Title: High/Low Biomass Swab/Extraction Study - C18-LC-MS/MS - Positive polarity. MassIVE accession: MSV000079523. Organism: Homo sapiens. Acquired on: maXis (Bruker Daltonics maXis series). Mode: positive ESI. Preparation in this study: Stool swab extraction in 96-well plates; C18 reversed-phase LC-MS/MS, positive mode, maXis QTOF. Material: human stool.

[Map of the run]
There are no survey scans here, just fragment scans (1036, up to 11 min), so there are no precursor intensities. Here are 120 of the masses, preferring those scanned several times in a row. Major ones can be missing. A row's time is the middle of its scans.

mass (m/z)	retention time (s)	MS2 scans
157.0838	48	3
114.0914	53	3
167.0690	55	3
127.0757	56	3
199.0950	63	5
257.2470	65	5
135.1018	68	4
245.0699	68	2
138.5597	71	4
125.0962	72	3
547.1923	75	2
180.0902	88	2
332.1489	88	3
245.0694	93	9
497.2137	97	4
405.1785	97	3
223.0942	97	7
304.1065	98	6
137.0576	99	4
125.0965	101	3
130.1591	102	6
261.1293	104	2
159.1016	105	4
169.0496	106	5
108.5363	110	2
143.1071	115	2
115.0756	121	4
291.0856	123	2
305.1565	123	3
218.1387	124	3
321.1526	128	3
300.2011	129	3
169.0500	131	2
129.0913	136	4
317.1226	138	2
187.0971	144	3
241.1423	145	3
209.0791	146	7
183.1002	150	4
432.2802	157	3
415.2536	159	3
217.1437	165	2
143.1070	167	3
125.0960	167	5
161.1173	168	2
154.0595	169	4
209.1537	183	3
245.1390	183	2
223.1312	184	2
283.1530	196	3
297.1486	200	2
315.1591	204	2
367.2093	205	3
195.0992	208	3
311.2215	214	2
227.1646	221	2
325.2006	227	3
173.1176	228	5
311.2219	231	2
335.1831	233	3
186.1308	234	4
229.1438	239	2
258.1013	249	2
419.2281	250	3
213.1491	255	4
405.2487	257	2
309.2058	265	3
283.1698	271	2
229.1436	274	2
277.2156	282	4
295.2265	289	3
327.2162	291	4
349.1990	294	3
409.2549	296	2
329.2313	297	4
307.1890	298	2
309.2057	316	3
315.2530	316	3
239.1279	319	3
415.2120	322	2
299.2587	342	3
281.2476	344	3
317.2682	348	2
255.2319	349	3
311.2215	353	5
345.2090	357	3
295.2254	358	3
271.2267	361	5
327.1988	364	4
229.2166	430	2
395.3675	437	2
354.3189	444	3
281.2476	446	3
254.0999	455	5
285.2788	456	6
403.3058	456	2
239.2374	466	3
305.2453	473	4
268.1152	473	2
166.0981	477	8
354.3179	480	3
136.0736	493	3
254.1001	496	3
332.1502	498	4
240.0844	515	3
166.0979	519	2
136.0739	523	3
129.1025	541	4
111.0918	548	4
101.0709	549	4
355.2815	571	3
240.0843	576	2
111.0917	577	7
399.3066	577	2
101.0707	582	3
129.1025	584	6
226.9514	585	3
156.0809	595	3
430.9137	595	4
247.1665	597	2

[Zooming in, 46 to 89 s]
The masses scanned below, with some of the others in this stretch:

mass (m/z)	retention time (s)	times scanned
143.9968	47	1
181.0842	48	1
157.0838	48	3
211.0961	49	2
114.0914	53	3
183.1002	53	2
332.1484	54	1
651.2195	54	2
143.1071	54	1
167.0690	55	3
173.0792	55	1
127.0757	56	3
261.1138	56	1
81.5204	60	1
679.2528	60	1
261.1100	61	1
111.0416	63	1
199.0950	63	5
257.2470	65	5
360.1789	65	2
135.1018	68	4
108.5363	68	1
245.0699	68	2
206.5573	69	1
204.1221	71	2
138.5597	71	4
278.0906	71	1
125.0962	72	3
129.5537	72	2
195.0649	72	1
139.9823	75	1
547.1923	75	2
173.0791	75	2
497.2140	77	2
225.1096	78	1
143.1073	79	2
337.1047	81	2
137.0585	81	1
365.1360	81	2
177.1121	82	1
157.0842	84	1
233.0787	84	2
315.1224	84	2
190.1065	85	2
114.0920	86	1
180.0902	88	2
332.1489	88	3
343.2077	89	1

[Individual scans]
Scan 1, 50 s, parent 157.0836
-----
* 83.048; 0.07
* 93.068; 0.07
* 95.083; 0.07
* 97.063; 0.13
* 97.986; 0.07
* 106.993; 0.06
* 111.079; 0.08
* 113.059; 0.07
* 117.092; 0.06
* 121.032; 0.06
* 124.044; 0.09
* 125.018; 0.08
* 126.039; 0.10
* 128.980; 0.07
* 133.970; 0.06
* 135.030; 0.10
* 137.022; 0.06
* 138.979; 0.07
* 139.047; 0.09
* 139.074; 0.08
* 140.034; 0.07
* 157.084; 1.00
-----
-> Best ion formula, uncertain: C6H14NaO3+. This ion alone may not settle the call.

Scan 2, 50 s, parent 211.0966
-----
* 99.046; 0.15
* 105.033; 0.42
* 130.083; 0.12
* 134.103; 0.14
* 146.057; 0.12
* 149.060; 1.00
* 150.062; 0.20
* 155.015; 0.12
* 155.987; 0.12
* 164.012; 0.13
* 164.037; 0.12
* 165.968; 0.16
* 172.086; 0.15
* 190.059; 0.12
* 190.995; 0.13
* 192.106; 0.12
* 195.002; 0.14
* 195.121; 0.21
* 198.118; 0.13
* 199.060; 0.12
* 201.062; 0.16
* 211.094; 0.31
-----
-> Best ion formula, uncertain: C11H15O4+. Some main peaks are unassigned, so the spectrum may be mixed.

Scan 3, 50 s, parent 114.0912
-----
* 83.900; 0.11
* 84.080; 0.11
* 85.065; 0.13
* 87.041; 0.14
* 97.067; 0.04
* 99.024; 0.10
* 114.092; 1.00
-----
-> C6H12NO+; most likely C6H11NO as [M+H]+. No structure assigned.

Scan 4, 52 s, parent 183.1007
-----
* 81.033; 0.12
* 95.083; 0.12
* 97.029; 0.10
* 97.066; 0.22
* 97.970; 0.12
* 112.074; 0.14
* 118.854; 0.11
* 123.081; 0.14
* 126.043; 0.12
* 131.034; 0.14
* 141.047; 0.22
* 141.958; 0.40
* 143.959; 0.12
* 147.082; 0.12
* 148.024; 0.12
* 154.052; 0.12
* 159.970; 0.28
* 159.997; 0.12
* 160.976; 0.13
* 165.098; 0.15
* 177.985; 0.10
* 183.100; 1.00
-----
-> Best ion formula, uncertain: C10H15O3+. This spectrum alone may not be enough to confirm it.

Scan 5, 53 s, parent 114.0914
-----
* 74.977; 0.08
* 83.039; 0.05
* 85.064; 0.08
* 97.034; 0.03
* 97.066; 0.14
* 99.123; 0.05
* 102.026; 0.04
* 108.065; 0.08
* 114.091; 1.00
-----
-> Best ion formula, uncertain: C6H12NO+.

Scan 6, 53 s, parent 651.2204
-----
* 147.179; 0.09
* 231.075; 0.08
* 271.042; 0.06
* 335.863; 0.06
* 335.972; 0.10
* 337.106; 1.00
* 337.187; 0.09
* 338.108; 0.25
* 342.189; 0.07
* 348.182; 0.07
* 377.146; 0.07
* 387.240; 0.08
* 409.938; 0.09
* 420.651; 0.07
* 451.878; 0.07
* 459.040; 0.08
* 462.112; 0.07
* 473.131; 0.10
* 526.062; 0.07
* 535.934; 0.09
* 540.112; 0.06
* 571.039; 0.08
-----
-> Tentatively Diethylene glycol dibenzoate, O=C(OCCOCCOC(=O)c1ccccc1)c1ccccc1 or a related isomer (C18H18O5, [2M+Na]+). This ion alone may not settle the call. Estimated probability 0.53.
Assigned peaks:
- 271.042 = C9H12NaO8+
- 377.146 = C16H25O10+

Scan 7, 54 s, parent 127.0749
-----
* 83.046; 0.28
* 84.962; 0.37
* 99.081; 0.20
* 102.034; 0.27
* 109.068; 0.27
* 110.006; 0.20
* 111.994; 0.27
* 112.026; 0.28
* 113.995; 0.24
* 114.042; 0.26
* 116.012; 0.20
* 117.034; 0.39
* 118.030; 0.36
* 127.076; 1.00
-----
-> Best ion formula, uncertain: C7H11O2+. This scan alone may not settle the call.

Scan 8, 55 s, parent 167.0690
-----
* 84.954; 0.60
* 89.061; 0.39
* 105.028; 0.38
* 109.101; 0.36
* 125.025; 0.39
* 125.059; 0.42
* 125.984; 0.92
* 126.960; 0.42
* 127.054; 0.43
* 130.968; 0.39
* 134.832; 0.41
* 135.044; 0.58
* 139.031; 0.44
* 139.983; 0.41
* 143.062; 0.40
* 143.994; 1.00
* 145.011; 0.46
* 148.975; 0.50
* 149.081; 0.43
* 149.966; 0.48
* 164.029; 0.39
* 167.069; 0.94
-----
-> Best ion formula, uncertain: C9H11O3+. This ion alone may not settle the call. Some main peaks are unassigned, so the spectrum may be mixed.

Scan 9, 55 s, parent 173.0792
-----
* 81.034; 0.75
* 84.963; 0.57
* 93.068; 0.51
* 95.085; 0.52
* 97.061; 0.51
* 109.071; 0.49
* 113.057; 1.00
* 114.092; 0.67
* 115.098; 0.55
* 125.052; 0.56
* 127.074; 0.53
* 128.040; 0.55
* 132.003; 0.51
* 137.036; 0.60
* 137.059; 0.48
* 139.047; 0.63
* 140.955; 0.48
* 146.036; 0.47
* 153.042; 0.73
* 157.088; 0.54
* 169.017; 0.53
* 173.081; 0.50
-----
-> Mass differences fit CH2O2 to 127.074, C2H4O2 to 113.057.

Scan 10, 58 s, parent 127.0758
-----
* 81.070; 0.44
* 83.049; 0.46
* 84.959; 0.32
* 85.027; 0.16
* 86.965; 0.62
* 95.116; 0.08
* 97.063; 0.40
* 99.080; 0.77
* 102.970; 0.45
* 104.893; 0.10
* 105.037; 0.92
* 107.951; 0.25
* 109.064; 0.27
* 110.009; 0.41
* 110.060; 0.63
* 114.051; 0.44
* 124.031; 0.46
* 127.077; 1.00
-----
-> Mass differences fit CO to 99.080, CH2O2 to 81.070. Small ions: 81.070 C6H9+.

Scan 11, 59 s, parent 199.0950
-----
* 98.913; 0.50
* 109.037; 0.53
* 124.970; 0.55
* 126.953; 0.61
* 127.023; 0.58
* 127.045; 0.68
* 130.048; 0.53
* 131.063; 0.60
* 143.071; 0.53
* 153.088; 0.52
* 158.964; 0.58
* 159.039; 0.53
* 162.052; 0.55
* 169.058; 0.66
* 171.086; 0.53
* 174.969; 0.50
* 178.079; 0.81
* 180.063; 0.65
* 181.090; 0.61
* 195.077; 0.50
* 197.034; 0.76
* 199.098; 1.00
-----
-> Best ion formula, uncertain: C10H15O4+. This scan alone may not settle the call. Some main peaks are unassigned, so the spectrum may be mixed.

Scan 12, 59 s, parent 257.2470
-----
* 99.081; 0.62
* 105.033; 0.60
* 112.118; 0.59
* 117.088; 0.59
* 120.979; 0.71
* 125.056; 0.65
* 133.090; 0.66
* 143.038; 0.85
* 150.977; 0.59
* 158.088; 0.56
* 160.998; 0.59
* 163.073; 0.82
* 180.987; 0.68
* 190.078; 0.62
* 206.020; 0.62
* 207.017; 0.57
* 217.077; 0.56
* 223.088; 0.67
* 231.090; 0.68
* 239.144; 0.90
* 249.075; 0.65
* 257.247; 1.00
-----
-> Best ion formula, uncertain: C16H33O2+. This scan alone may not settle the call. Some main peaks are unassigned, so the spectrum may be mixed.

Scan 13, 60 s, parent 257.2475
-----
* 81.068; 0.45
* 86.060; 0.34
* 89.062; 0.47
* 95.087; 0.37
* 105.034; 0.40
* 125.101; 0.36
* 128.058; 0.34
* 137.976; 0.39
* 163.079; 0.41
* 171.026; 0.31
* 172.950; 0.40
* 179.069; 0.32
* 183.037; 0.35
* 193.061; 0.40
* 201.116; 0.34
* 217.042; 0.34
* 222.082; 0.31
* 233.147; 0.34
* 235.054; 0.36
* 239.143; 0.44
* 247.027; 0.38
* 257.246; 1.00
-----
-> Best ion formula, uncertain: C16H33O2+. Some main peaks are unassigned, so the spectrum may be mixed.

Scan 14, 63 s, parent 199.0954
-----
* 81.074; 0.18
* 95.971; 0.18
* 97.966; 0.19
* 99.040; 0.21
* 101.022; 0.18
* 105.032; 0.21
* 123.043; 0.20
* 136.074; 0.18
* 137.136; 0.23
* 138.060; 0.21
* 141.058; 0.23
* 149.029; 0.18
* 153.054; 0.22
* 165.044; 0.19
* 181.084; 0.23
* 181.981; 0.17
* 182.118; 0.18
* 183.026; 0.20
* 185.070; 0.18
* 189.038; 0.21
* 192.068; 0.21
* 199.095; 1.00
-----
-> Best ion formula, uncertain: C10H15O4+. This scan alone may not settle the call. Some main peaks are unassigned, so the spectrum may be mixed.

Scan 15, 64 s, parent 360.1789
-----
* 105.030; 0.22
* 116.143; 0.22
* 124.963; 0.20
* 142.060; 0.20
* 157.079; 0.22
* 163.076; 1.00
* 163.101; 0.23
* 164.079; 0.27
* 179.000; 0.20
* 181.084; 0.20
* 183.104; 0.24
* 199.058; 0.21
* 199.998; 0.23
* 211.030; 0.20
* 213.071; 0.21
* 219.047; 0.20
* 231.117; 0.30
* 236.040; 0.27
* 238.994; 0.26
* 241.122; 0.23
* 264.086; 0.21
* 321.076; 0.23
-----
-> Best ion formula, uncertain: C20H26NO5+. This scan alone may not settle the call. Some main peaks are unassigned, so the spectrum may be mixed.

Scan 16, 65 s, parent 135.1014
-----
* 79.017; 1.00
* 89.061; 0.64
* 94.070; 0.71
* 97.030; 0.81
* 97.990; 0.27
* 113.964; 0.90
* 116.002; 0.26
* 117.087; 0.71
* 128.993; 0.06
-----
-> Best ion formula, uncertain: C6H15O3+. Some main peaks are unassigned, so the spectrum may be mixed.

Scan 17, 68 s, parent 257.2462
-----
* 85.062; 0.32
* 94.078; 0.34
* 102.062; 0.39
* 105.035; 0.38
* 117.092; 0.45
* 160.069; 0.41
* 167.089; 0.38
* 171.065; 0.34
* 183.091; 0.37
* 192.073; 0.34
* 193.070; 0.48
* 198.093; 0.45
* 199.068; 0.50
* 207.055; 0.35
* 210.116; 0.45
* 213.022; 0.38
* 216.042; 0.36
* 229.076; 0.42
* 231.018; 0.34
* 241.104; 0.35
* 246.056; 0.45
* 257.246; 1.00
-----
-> Best ion formula, uncertain: C16H33O2+. This scan alone may not settle the call. Some main peaks are unassigned, so the spectrum may be mixed.

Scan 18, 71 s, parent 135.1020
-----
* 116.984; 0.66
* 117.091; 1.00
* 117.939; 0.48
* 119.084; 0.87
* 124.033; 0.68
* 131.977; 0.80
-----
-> C6H15O3+; most likely C6H14O3 as [M+H]+. No structure assigned. Some main peaks are unassigned, so the spectrum may be mixed.

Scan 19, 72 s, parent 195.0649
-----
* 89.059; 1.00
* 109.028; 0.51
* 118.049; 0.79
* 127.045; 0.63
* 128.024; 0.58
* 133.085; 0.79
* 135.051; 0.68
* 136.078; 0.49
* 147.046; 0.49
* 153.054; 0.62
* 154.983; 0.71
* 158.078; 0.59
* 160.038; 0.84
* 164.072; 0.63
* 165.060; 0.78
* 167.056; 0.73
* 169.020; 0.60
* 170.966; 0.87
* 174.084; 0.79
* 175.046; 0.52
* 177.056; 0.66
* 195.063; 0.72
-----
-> Best ion formula, uncertain: C10H11O4+. Some main peaks are unassigned, so the spectrum may be mixed.

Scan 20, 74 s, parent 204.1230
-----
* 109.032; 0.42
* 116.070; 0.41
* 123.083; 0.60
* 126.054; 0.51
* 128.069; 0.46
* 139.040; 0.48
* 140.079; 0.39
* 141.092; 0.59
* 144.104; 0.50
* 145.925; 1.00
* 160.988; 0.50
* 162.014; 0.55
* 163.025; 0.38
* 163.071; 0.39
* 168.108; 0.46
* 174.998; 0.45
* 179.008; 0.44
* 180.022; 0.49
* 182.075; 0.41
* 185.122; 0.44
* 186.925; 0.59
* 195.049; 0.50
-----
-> Best ion formula, uncertain: C9H18NO4+. This scan alone may not settle the call. Some main peaks are unassigned, so the spectrum may be mixed.

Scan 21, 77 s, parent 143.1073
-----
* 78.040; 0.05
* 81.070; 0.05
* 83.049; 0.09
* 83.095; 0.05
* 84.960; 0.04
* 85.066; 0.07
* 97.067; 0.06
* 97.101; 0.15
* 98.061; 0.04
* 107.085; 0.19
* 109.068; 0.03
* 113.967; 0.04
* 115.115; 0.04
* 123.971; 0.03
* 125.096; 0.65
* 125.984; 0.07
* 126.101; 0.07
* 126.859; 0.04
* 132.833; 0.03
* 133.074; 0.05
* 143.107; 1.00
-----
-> Ion formula C8H15O2+; adduct and structure open. This scan alone may not settle the call. Estimated probability 0.97.
Ranked candidates for C8H14O2 [M+H]+:
- CCCC1CCCC(=O)O1, p=0.09
- gamma-Octanolactone, CCCCC1CCC(=O)O1, p=0.06
- 6,7-dimethyloxepan-2-one, CC1CCCC(=O)OC1C, p=0.05
- other, p=0.80
Assigned peaks:
- 81.070 = C6H9+ loss of C2H6O2
- 83.049 = C5H7O+ loss of C3H8O
- 85.066 = C5H9O+ loss of C3H6O
- 97.101 = C7H13+ loss of CH2O2
- 107.085 = C8H11+ loss of 2 H2O
- 125.096 = C8H13O+ loss of H2O
- 143.107 = C8H15O2+ precursor

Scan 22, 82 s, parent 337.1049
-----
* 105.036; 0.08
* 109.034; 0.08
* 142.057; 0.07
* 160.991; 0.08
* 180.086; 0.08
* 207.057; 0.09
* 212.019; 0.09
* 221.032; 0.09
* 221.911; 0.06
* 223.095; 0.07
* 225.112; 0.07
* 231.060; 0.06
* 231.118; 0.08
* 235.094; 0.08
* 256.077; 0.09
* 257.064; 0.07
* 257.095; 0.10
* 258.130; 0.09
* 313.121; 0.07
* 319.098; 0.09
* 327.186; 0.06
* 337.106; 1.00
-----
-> Best ion formula, uncertain: C18H18NaO5+. This ion alone may not settle the call.

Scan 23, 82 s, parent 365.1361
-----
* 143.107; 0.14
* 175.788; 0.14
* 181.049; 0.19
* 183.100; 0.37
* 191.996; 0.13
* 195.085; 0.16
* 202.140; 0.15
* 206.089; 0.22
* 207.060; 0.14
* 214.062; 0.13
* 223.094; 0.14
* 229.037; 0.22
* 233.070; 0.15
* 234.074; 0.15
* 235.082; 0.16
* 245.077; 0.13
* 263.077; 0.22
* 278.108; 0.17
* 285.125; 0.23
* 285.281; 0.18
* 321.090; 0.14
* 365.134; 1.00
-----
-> Best ion formula, uncertain: C20H22NaO5+. This ion alone may not settle the call.

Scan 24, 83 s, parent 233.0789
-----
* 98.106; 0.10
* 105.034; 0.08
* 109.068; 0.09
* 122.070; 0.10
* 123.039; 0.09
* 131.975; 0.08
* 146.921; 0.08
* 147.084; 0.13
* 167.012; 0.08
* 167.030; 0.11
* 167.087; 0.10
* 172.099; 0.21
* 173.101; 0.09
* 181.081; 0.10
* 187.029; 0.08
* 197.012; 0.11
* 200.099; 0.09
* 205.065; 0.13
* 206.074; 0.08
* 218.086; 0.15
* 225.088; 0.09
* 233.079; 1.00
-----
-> Best ion formula, uncertain: C11H14NaO4+. This ion alone may not settle the call.

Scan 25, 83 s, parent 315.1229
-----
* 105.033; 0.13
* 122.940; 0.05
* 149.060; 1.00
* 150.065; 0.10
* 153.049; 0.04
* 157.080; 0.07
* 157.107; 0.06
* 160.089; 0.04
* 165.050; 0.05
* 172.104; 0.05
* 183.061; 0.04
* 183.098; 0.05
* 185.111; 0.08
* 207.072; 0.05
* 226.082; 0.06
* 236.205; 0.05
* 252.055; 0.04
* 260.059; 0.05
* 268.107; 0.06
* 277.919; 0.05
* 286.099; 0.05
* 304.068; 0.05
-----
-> Best ion formula, uncertain: C18H19O5+. Estimated probability 0.63.
Ranked candidates for C18H18O5 [M+H]+:
- Diethylene glycol dibenzoate, O=C(OCCOCCOC(=O)c1ccccc1)c1ccccc1, p=0.43
- other, p=0.57
Assigned peaks:
- 105.033 = C7H5O+
- 149.060 = C9H9O2+ loss of C9H10O3

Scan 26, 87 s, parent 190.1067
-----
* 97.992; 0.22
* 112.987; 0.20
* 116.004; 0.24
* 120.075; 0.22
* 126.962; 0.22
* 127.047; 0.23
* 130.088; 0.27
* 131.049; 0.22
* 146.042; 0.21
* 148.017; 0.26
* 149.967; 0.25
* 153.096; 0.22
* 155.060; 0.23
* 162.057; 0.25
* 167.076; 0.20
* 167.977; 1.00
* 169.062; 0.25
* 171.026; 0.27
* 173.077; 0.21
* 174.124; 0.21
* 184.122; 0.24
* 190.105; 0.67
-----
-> Unknown.

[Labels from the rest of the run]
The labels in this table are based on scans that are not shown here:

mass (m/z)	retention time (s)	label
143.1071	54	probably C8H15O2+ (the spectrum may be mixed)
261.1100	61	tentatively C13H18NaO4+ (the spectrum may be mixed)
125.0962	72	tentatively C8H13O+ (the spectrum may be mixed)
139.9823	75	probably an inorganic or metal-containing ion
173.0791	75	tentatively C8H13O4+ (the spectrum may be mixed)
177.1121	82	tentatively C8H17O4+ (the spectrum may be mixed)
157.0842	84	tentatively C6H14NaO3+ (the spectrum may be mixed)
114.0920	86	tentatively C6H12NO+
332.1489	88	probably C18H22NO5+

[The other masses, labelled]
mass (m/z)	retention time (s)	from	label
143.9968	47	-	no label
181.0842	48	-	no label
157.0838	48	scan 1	tentatively C6H14NaO3+
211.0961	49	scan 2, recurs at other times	tentatively C11H15O4+ (the spectrum may be mixed) (perhaps background, or a peak's tail)
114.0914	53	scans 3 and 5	probably C6H11NO [M+H]+
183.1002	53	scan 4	tentatively C10H15O3+
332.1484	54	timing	probably [M+NH4]+ of the molecule that gives 651.2195 (tentatively Diethylene glycol dibenzoate or an isomer), usually a lab contaminant
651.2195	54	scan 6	tentatively Diethylene glycol dibenzoate or an isomer, C18H18O5 [2M+Na]+, usually a lab contaminant
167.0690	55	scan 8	tentatively C9H11O3+ (the spectrum may be mixed)
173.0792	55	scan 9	no label
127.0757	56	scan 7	tentatively C7H11O2+
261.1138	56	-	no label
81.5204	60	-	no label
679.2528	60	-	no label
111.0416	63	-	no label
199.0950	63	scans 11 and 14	tentatively C10H15O4+ (the spectrum may be mixed)
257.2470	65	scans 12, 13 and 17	tentatively C16H33O2+ (the spectrum may be mixed)
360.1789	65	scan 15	tentatively C20H26NO5+ (the spectrum may be mixed)
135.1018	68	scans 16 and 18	probably C6H14O3 [M+H]+ (the spectrum may be mixed)
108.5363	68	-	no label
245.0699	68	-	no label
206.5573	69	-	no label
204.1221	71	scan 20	tentatively C9H18NO4+ (the spectrum may be mixed)
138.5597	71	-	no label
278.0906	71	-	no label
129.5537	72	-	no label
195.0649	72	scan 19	tentatively C10H11O4+ (the spectrum may be mixed)
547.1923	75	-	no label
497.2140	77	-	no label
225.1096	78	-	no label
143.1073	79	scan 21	probably C8H15O2+
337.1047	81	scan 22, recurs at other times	tentatively C18H18NaO5+ (perhaps background, or a peak's tail)
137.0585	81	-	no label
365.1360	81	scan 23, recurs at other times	tentatively C20H22NaO5+ (perhaps background, or a peak's tail)
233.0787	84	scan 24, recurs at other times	tentatively C11H14NaO4+ (perhaps background, or a peak's tail)
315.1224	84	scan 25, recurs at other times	tentatively C18H19O5+ (perhaps background, or a peak's tail)
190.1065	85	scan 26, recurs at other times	no label (perhaps background, or a peak's tail)
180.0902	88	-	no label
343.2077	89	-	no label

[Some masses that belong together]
- At 54 s, 2 masses probably come from one molecule, tentatively Diethylene glycol dibenzoate or an isomer (C18H18O5), usually a lab contaminant: 651.2195 [2M+Na]+ and 332.1484 [M+NH4]+.